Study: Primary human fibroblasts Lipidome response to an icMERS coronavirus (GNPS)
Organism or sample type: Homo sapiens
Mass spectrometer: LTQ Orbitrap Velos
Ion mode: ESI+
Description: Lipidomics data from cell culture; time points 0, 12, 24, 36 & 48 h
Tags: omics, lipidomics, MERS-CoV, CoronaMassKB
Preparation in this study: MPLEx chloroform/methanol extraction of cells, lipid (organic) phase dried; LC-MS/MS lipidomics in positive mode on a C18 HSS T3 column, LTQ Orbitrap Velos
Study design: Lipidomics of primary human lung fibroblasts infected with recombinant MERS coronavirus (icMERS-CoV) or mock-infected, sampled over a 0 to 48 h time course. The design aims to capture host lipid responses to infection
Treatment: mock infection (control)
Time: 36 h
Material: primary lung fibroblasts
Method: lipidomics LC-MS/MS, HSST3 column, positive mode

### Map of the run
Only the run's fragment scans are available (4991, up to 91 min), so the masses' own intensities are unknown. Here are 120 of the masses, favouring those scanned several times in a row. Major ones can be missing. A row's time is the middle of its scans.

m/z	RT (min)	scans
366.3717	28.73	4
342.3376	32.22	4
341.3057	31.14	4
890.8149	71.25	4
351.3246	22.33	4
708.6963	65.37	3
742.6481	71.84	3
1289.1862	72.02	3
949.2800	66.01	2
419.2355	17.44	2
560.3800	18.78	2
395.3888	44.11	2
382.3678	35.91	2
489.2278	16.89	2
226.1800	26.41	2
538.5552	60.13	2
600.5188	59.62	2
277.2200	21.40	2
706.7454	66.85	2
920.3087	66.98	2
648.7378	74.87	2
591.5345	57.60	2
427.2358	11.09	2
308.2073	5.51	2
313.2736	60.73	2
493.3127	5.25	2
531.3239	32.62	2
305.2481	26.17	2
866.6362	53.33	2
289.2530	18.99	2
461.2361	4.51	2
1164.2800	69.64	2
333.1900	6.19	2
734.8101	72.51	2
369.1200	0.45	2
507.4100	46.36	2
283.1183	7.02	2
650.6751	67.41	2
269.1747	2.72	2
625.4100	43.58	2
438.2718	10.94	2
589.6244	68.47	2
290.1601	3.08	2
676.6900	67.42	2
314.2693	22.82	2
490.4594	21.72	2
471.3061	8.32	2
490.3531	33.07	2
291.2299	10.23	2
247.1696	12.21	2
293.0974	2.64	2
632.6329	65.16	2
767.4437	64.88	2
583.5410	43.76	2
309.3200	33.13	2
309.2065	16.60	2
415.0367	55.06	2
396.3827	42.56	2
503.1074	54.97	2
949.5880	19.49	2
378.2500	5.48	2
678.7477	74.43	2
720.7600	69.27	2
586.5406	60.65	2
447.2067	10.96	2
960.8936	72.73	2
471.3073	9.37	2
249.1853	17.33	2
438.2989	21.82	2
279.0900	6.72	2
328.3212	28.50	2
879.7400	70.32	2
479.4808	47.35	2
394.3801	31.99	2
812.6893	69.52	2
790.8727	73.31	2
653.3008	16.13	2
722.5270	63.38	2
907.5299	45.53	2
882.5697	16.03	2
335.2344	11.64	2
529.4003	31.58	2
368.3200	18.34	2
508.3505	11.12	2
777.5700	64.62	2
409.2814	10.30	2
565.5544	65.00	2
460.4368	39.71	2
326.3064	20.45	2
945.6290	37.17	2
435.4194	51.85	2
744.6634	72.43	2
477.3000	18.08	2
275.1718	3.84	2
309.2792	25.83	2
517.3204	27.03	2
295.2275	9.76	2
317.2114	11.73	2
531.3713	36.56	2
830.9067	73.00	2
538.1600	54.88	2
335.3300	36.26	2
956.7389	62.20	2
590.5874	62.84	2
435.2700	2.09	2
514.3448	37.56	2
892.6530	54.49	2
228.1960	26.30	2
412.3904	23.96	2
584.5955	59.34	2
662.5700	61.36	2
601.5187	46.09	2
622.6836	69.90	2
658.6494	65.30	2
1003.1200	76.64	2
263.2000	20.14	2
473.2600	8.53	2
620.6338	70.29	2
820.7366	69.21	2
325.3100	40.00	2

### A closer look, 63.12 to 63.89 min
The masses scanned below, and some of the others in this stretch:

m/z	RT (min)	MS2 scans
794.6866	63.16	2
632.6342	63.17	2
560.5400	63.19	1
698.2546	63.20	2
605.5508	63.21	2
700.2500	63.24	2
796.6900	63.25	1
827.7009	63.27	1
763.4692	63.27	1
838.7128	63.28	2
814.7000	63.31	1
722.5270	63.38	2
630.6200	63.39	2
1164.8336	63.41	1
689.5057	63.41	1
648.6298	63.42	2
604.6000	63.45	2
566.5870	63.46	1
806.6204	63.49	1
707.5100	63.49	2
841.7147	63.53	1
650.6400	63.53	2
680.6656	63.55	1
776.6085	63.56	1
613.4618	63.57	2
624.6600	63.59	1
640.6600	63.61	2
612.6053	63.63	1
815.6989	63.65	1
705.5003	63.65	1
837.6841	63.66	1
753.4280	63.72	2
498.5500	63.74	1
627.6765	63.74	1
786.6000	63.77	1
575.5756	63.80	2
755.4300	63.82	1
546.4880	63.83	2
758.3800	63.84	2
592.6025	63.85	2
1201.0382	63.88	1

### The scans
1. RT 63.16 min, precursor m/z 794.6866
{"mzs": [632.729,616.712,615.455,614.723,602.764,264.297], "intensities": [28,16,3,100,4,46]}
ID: The ion is C48H92NO7+. This scan alone may not settle the call. Much of the strong signal is not assigned to this ion.

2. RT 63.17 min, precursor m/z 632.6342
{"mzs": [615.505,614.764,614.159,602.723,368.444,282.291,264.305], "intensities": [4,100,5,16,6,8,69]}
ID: The ion is C42H82NO2+. This scan alone may not settle the call. Much of the strong signal is not assigned to this ion.

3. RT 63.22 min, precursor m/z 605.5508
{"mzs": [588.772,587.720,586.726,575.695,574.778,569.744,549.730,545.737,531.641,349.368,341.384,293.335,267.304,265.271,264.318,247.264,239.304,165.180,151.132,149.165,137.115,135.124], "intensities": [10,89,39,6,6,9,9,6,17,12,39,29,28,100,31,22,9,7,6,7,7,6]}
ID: Tentative composition C39H73O4+. This scan alone may not settle the call.

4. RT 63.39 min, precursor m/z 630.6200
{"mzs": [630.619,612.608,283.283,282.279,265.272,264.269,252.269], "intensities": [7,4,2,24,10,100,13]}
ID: The ion is C42H80NO2+. Likely class: Sphingolipids.
Peaks:
630.619: precursor
282.279: C18H36NO+
264.269: C18H34N+
252.269: C17H34N+

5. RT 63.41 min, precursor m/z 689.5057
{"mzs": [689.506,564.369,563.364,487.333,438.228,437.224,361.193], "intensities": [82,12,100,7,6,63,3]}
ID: Tentatively tris[4-(2-methyloctan-2-yl)phenyl] phosphite, CCCCCCC(C)(C)c1ccc(OP(Oc2ccc(C(C)(C)CCCCCC)cc2)Oc2ccc(C(C)(C)CCCCCC)cc2)cc1 (C45H69O3P, [M+H]+).
Candidates for C45H69O3P [M+H]+, with the chance of each:
tris[4-(2-methyloctan-2-yl)phenyl] phosphite, CCCCCCC(C)(C)c1ccc(OP(Oc2ccc(C(C)(C)CCCCCC)cc2)Oc2ccc(C(C)(C)CCCCCC)cc2)cc1, p=52%
tris(4-nonylphenyl) phosphite, CCCCCCCCCc1ccc(OP(Oc2ccc(CCCCCCCCC)cc2)Oc2ccc(CCCCCCCCC)cc2)cc1, p=9%
something else, p=39%
Peaks:
689.506: precursor
563.364: C36H52O3P+
487.333: C30H48O3P+
437.224: C27H34O3P+

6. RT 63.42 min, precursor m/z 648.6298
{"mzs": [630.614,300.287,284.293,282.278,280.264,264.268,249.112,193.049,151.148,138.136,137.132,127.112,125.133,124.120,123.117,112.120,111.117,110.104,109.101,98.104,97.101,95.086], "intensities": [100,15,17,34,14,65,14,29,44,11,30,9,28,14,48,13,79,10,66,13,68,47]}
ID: Cer 18:1;O2/24:1, C42H81NO3, [M+H]+; ceramide by its class-specific fragments. Double-bond positions are not determined.
Peaks:
630.614: C42H80NO2+ (H2O lost)
284.293: C18H38NO+
282.278: C18H36NO+
280.264: C18H34NO+
264.268: C18H34N+
151.148: C11H19+
137.132: C10H17+
127.112: C8H15O+
125.133: C9H17+
123.117: C9H15+
111.117: C8H15+
109.101: C8H13+
97.101: C7H13+
95.086: C7H11+

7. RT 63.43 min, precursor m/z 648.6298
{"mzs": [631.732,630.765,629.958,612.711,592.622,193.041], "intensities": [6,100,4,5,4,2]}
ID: Tentative composition C42H82NO3+. Much of the strong signal is not assigned to this ion.

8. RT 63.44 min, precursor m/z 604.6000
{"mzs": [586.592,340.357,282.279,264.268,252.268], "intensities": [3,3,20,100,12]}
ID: Fragments are those of a ceramide. Mass fits Cer 18:1;O2/22:0, C40H79NO3, as [M+H-H2O]+. Double-bond positions are not determined.
Peaks:
282.279: C18H36NO+
264.268: C18H34N+
252.268: C17H34N+

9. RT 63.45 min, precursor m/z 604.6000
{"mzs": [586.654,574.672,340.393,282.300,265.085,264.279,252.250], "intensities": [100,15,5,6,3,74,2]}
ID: The ion is C40H78NO2+. This scan alone may not settle the call. Much of the strong signal is not assigned to this ion.

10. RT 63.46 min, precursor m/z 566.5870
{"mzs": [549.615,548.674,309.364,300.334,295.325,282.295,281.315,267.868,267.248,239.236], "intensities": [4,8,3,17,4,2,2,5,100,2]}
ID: The ion is C37H76NO2+. This scan alone may not settle the call. Much of the strong signal is not assigned to this ion.

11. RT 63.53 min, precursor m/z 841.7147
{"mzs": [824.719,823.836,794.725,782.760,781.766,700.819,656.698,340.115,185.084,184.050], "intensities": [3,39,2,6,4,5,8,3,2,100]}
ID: Lipid SM 44:2;O2 (C49H97N2O6P, [M+H]+); chains and positions are not fixed. This scan alone may not settle the call.

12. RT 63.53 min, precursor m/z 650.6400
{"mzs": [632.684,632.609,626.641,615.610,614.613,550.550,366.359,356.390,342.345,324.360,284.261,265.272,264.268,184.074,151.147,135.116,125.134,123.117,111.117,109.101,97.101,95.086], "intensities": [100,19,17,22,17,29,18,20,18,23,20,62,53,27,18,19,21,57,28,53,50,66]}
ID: Tentative composition C42H84NO3+. This scan alone may not settle the call.

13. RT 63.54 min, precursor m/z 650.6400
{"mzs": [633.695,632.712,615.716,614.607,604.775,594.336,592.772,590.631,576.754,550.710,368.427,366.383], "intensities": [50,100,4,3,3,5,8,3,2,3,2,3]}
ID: Tentative composition C42H84NO3+. This scan alone may not settle the call. Much of the strong signal is not assigned to this ion.

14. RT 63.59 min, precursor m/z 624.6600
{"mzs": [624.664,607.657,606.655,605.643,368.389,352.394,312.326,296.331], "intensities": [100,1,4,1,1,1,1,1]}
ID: C41H86NO2+; most likely C41H85NO2 as [M+H]+. No structure assigned.
Peaks:
624.664: precursor
606.655: C41H84NO+ (H2O lost)
368.389: C24H50NO+
352.394: C24H50N+
312.326: C20H42NO+
296.331: C20H42N+

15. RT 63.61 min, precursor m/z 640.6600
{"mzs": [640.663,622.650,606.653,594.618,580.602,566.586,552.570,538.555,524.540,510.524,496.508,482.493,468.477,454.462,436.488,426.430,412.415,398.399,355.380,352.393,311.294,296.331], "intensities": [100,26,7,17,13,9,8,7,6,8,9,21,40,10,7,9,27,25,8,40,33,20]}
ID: Tentative composition C41H86NO3+.
Peaks:
640.663: precursor
622.650: C41H84NO2+ (H2O lost)
594.618: C39H80NO2+ (C2H6O lost)
580.602: C38H78NO2+ (C3H8O lost)
566.586: C37H76NO2+ (C4H10O lost)
552.570: C36H74NO2+ (C5H12O lost)
538.555: C35H72NO2+
524.540: C34H70NO2+
510.524: C33H68NO2+
496.508: C32H66NO2+
482.493: C31H64NO2+
468.477: C30H62NO2+
454.462: C29H60NO2+
436.488: C30H62N+
426.430: C27H56NO2+
412.415: C26H54NO2+
398.399: C25H52NO2+
352.393: C24H50N+
311.294: C20H39O2+
296.331: C20H42N+

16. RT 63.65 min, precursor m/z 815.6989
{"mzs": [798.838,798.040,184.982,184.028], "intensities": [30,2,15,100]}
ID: A weak lead: SM 42:1;O2, C47H95N2O6P, [M+H]+.

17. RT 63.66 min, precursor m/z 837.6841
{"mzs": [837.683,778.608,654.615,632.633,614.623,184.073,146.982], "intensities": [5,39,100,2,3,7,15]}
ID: Probably SM 42:1;O2, C47H95N2O6P, as [M+Na]+.
Peaks:
837.683: precursor
778.608: C44H86NNaO6P+ (C3H9N lost)
146.982: C2H5NaO4P+

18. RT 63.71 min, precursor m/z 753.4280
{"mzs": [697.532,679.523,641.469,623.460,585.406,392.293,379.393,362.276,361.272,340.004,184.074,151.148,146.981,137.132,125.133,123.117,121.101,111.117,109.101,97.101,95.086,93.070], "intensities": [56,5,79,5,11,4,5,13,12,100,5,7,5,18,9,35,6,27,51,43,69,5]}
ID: Small ions: 151.148 C11H19+, 137.132 C10H17+, 125.133 C9H17+, 123.117 C9H15+, 121.101 C9H13+, 111.117 C8H15+, 109.101 C8H13+, 97.101 C7H13+, 95.086 C7H11+, 93.070 C7H9+. No formula scored well. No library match.

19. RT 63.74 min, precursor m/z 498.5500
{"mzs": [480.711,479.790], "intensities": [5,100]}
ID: Reads as inorganic or metal-containing ion. This scan alone may not settle the call.

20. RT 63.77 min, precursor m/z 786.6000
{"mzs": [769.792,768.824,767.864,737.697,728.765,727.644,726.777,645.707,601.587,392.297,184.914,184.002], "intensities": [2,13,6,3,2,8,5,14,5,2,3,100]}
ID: Tentative composition C44H85NO8P+. Likely class: Glycerophospholipids.

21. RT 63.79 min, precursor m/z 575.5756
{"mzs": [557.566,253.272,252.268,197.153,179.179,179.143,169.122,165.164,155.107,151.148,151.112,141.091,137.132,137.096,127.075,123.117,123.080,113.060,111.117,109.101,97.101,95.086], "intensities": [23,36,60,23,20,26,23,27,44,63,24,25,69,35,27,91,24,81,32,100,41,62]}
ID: Tentative composition C39H75O2+.
Peaks:
557.566: C39H73O+ (H2O lost)
197.153: C12H21O2+
179.179: C13H23+
179.143: C12H19O+
169.122: C10H17O2+
165.164: C12H21+
155.107: C9H15O2+
151.148: C11H19+
151.112: C10H15O+
141.091: C8H13O2+
137.132: C10H17+
137.096: C9H13O+
127.075: C7H11O2+
123.117: C9H15+
123.080: C8H11O+
113.060: C6H9O2+
111.117: C8H15+
109.101: C8H13+
97.101: C7H13+
95.086: C7H11+

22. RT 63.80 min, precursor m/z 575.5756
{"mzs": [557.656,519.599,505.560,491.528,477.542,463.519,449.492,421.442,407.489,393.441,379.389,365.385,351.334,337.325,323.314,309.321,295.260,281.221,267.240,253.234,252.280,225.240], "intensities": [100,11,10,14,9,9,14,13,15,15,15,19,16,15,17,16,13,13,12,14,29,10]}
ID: Tentative composition C39H75O2+. This ion alone may not settle the call. Much of the strong signal is not assigned to this ion.

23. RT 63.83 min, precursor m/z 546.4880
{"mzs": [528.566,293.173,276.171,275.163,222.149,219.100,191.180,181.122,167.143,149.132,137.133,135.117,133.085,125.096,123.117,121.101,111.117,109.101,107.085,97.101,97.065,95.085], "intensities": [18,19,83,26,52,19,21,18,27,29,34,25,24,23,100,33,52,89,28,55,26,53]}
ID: Tentative composition C35H64NO3+.
Peaks:
276.171: C17H24O3+•
275.163: C17H23O3+
222.149: C13H20NO2+
219.100: C13H15O3+
191.180: C14H23+
181.122: C11H17O2+
167.143: C11H19O+
149.132: C11H17+
137.133: C10H17+
135.117: C10H15+
125.096: C8H13O+
123.117: C9H15+
121.101: C9H13+
111.117: C8H15+
109.101: C8H13+
107.085: C8H11+
97.101: C7H13+
97.065: C6H9O+
95.085: C7H11+

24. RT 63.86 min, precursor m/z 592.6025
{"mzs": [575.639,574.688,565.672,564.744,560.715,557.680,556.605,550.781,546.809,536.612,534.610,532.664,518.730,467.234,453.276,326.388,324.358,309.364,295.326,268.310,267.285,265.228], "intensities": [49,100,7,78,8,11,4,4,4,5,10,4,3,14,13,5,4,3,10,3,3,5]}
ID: The ion is C39H78NO2+. This scan alone may not settle the call.

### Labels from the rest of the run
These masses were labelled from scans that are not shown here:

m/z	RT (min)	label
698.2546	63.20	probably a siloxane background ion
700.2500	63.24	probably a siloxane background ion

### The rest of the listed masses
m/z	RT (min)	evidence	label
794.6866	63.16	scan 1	probably C48H92NO7+ (the spectrum may be mixed)
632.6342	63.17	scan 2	probably C42H82NO2+ (the spectrum may be mixed)
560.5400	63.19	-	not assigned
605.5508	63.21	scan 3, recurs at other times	tentatively C39H73O4+ (perhaps background, or a peak's tail)
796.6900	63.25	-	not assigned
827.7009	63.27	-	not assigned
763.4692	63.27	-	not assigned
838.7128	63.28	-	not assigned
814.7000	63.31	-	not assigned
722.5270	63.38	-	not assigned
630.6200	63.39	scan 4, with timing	probably [M+H-H2O]+ of the molecule that gives 648.6298 (Cer 18:1;O2/24:1)
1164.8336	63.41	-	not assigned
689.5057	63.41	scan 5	tentatively tris[4-(2-methyloctan-2-yl)phenyl] phosphite, C45H69O3P [M+H]+
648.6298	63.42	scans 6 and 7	Cer 18:1;O2/24:1, C42H81NO3 [M+H]+
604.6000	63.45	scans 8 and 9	Cer 18:1;O2/22:0, C40H79NO3 [M+H-H2O]+
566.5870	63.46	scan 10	probably C37H76NO2+ (the spectrum may be mixed)
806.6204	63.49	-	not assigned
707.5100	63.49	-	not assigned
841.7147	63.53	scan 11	likely SM 44:2;O2, C49H97N2O6P [M+H]+
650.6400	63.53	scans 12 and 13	tentatively C42H84NO3+
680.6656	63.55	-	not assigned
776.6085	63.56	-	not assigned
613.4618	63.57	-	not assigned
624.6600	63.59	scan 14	probably C41H85NO2 [M+H]+
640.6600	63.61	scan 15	tentatively C41H86NO3+
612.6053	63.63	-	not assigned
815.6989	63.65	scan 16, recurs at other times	tentatively SM 42:1;O2, C47H95N2O6P [M+H]+ (perhaps background, or a peak's tail)
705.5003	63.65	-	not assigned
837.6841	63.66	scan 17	likely SM 42:1;O2, C47H95N2O6P [M+Na]+
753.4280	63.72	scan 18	not assigned
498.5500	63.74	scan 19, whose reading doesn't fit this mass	not assigned
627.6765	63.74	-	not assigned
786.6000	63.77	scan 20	tentatively C44H85NO8P+
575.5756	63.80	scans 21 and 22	tentatively C39H75O2+
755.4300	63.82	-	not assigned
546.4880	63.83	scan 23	tentatively C35H64NO3+
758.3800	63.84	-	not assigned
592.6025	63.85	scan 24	probably C39H78NO2+
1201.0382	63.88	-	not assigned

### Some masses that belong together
- At 63.42 min, 2 masses probably come from one molecule, Cer 18:1;O2/24:1 (C42H81NO3): 648.6298 [M+H]+ and 630.6200 [M+H-H2O]+.